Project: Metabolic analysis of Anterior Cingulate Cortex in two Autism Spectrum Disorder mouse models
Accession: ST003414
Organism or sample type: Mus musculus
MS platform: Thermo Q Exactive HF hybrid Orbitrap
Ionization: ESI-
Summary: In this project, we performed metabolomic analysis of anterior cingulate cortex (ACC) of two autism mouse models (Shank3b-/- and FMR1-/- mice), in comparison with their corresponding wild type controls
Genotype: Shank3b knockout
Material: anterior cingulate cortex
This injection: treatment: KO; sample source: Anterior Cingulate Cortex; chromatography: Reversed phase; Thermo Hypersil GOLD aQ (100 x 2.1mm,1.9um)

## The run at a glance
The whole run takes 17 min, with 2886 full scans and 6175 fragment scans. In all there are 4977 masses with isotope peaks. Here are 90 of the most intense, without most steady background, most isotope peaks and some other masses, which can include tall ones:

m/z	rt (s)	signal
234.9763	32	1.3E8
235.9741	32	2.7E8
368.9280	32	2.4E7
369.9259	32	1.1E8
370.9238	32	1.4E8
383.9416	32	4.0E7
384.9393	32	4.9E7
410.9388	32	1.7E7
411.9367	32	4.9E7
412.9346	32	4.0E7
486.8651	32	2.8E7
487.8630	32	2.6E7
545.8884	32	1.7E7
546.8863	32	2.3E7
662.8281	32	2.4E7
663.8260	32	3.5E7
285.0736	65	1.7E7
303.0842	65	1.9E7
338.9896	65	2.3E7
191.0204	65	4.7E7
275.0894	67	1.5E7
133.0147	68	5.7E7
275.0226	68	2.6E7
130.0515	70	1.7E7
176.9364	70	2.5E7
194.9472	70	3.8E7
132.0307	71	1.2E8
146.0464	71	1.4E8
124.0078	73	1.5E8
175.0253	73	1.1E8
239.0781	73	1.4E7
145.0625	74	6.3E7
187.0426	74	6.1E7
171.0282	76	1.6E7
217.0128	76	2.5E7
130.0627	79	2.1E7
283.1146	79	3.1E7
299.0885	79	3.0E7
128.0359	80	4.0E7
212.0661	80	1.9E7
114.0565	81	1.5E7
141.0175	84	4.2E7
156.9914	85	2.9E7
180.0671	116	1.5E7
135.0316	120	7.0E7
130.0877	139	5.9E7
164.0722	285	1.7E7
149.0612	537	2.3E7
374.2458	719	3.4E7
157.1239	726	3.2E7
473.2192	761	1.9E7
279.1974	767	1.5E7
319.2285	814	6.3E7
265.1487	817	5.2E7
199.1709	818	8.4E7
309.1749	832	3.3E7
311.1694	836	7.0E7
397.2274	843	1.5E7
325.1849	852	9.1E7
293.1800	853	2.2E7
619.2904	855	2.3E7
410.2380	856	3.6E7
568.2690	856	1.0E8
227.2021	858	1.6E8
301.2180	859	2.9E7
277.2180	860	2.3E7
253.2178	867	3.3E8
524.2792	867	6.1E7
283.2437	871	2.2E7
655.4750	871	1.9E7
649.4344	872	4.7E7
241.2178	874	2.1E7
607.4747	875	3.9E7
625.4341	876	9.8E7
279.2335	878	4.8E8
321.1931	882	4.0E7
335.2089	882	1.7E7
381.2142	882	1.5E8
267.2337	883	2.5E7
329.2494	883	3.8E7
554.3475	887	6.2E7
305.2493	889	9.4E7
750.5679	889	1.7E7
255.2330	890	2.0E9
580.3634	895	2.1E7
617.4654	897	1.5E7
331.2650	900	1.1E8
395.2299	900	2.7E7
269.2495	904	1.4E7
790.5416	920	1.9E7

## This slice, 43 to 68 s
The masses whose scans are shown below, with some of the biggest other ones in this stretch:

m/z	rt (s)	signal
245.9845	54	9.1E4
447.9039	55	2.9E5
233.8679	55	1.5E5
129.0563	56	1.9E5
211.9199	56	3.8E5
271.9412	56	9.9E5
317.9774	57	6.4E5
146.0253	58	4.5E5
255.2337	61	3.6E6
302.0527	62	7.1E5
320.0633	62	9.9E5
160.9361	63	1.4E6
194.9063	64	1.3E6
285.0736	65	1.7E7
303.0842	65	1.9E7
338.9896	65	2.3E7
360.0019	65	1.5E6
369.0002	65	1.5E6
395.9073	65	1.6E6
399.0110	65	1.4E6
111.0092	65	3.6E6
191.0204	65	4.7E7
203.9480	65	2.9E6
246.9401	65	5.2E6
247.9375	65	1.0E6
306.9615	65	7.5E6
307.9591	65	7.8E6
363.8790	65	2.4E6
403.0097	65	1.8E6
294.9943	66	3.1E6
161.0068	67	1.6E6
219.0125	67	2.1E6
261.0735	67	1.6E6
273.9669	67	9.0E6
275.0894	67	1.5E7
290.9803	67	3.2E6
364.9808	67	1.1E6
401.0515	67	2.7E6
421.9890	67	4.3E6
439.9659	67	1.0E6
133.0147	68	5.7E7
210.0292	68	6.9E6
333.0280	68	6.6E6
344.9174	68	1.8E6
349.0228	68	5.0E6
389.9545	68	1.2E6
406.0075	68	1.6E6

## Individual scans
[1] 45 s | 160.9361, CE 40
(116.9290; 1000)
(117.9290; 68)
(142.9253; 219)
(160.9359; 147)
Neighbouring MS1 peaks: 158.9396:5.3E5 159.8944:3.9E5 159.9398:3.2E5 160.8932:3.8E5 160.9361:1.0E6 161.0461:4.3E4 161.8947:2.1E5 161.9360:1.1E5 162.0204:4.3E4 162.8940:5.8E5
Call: Likely inorganic or metal-containing ion. (p = 0.80)

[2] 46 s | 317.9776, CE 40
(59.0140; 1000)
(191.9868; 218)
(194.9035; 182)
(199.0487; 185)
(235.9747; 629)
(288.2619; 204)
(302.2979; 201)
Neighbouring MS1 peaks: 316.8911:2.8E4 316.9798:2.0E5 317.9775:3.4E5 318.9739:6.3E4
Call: Likely salt cluster ion: C6H11NO8PNaK-. This scan alone may not settle the call. (p = 0.82)

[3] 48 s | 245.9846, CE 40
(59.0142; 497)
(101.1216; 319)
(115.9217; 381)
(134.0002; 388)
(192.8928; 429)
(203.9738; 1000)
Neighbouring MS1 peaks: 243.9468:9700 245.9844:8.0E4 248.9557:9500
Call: Likely inorganic or metal-containing ion. This scan alone may not settle the call. (p = 0.78)

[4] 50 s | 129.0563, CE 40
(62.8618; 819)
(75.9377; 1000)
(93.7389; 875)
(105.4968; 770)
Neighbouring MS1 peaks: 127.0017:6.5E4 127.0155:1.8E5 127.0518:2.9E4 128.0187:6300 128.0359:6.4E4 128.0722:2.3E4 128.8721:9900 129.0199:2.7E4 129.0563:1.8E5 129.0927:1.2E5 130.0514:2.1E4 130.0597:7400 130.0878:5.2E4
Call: Ion formula probably C6H9O3-. This scan alone may not settle the call. Some main peaks are unassigned, so the spectrum may be mixed.

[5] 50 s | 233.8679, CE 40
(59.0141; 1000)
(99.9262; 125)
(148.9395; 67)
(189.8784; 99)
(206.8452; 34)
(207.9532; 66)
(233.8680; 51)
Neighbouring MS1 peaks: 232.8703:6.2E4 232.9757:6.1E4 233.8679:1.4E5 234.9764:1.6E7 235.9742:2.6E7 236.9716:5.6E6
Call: Likely inorganic or metal-containing ion. (p = 0.80)

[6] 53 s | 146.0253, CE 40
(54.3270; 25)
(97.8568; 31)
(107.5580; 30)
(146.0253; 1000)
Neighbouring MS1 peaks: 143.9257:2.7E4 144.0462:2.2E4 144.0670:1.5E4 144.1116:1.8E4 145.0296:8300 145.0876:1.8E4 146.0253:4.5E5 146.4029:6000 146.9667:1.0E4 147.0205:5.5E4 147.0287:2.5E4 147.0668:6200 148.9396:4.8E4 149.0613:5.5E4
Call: Ion formula probably C8H4NO2-. This scan alone may not settle the call.

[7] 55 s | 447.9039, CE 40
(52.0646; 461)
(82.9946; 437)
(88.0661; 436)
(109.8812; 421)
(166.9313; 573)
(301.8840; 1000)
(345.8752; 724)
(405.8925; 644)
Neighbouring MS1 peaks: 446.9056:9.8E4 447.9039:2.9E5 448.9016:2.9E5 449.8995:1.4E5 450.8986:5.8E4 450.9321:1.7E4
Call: Likely inorganic or metal-containing ion. (p = 0.65)

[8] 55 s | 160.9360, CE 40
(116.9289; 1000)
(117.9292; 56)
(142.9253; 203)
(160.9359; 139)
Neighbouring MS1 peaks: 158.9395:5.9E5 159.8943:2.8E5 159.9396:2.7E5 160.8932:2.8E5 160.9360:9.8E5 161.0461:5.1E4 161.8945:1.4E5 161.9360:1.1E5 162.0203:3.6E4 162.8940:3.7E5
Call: Likely inorganic or metal-containing ion. (p = 0.80)

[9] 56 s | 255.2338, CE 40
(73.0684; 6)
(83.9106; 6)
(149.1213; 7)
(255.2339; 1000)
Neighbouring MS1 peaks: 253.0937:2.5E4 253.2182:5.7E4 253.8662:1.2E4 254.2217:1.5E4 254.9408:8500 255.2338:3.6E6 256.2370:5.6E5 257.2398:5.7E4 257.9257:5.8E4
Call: Ion formula probably C16H31O2-.

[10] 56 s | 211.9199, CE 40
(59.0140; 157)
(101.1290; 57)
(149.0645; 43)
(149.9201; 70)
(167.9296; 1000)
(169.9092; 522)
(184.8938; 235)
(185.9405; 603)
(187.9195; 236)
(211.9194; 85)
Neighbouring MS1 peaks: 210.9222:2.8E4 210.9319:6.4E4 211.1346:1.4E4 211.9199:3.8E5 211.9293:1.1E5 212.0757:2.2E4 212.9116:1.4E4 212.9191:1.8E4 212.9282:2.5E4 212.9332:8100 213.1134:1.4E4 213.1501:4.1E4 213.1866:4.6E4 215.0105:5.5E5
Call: Likely inorganic or metal-containing ion. (p = 0.80)

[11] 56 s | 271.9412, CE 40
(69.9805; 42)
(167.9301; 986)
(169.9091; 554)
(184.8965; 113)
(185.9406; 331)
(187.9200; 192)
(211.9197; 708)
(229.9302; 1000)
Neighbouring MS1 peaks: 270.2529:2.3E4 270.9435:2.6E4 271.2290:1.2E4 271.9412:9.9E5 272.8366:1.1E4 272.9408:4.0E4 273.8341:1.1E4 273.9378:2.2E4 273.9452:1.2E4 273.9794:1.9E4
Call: Likely inorganic or metal-containing ion. (p = 0.80)

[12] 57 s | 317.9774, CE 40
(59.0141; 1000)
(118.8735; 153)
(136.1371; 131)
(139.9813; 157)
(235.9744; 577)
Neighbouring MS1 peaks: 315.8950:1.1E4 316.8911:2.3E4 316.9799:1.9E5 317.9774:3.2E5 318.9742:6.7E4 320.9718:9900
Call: Likely salt cluster ion: C6H11NO8PNaK-. This scan alone may not settle the call. (p = 0.84)

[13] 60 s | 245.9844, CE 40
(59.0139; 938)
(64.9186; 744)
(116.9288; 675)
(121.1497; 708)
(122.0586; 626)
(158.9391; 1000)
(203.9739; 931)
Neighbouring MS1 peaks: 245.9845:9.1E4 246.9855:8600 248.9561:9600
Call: Likely inorganic or metal-containing ion. (p = 0.80)

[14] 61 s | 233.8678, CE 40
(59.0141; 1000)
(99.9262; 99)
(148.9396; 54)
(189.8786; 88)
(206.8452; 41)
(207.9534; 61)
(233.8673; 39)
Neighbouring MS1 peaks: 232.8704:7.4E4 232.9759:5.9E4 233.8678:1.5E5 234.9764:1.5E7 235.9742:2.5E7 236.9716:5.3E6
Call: Likely inorganic or metal-containing ion. (p = 0.80)

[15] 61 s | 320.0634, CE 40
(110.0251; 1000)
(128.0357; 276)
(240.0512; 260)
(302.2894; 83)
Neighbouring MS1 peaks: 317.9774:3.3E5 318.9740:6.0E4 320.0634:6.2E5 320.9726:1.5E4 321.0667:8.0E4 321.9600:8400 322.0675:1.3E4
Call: C11H14NO10-; most likely C11H15NO10 as [M-H]-. No structure assigned. (p = 0.98). Class: Carboxylic acids and derivatives.
Peak assignments:
110.0251 = C5H4NO2-
128.0357 = C5H6NO3-
Ranked candidates for C11H15NO10 [M-H]-:
O=C(O)CCC(NC(=O)CC(O)(CC(=O)O)C(=O)O)C(=O)O: 47%
O=C(O)CCC(NC(=O)C(O)(CC(=O)O)CC(=O)O)C(=O)O: 30%
other: 23%

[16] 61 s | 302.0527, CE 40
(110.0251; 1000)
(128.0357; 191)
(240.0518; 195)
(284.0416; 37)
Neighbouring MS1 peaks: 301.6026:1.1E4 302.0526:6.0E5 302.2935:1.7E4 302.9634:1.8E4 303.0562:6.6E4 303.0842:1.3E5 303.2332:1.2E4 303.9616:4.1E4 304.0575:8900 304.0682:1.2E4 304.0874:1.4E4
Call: Elutes with scan 15, and together they fit one molecule, C11H15NO10, as [M-H]- there and [M-H-H2O]- here. That would make the ion C11H12NO9-.
Peak assignments:
110.0251 = C5H4NO2-
128.0357 = C5H6NO3-
240.0518 = C10H10NO6- (loss of CH2O3)
Ranked candidates for C11H13NO9 [M-H]-:
O=C(O)CCC(C(=O)O)N1C(=O)CC(O)(CC(=O)O)C1=O: 12%
O=C(O)C=C(CC(=O)NC(CCC(=O)O)C(=O)O)C(=O)O (in silico): 11%
other: 77%

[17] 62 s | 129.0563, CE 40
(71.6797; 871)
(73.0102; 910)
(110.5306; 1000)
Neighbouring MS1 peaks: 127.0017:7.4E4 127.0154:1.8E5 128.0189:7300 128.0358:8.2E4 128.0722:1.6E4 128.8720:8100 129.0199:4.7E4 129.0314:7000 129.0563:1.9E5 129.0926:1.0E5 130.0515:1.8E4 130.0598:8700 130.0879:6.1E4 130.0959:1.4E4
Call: Ion formula probably C6H9O3-. This scan alone may not settle the call. Some main peaks are unassigned, so the spectrum may be mixed.

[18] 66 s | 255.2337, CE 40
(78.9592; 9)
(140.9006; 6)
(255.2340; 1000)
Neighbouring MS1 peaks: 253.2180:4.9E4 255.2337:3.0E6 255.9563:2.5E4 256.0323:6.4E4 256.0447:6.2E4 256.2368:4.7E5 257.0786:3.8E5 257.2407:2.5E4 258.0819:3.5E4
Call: Ion formula probably C16H31O2-. This scan alone may not settle the call.

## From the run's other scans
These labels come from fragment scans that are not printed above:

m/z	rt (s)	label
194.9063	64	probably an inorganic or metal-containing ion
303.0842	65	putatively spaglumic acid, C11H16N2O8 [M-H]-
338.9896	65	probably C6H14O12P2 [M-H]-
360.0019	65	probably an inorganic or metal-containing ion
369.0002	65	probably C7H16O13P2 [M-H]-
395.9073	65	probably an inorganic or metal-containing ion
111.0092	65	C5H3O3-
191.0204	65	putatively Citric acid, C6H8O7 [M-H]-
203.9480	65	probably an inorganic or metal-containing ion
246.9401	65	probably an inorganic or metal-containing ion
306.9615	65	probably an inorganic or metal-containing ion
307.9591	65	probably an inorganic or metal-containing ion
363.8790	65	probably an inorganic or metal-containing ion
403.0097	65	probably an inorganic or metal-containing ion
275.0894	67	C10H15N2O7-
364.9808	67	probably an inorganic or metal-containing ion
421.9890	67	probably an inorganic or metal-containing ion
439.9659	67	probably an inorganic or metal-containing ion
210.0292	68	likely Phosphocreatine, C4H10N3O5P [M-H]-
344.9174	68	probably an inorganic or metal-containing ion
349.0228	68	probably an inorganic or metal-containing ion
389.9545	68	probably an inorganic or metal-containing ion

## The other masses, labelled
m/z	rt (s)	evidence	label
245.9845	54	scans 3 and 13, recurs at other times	probably an inorganic or metal-containing ion (perhaps background, or a peak's tail)
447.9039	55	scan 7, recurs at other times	probably an inorganic or metal-containing ion (perhaps background, or a peak's tail)
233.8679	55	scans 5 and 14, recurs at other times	probably an inorganic or metal-containing ion (perhaps background, or a peak's tail)
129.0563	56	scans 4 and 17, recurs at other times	tentatively C6H9O3- (the spectrum may be mixed) (perhaps background, or a peak's tail)
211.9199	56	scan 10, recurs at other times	probably an inorganic or metal-containing ion (perhaps background, or a peak's tail)
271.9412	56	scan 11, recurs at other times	probably an inorganic or metal-containing ion (perhaps background, or a peak's tail)
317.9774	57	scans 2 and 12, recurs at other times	probably a salt cluster ion (perhaps background, or a peak's tail)
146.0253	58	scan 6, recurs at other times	tentatively C8H4NO2- (perhaps background, or a peak's tail)
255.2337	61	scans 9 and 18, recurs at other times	tentatively C16H31O2- (perhaps background, or a peak's tail)
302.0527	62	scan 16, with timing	probably [M-H-H2O]- of the molecule that gives 320.0633 (C11H15NO10)
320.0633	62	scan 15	probably C11H15NO10 [M-H]-
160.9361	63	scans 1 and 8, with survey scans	probably an isotope peak of 158.9396
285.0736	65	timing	probably [M-H-H2O]- of the molecule that gives 303.0842 (putatively spaglumic acid)
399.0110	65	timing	probably [M+CH3COO]- of the molecule that gives 338.9896 (C6H14O12P2)
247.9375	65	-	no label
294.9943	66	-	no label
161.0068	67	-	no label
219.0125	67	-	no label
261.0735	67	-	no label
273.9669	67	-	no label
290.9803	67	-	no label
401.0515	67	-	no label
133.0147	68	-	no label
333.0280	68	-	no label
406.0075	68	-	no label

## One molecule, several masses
- At 62 s, 2 masses probably come from one molecule, C11H15NO10: 320.0633 [M-H]- and 302.0527 [M-H-H2O]-.
- At 65 s, 2 masses probably come from one molecule, putatively spaglumic acid (C11H16N2O8): 303.0842 [M-H]- and 285.0736 [M-H-H2O]-.
- At 65 s, 2 masses probably come from one molecule, C6H14O12P2: 338.9896 [M-H]- and 399.0110 [M+CH3COO]-.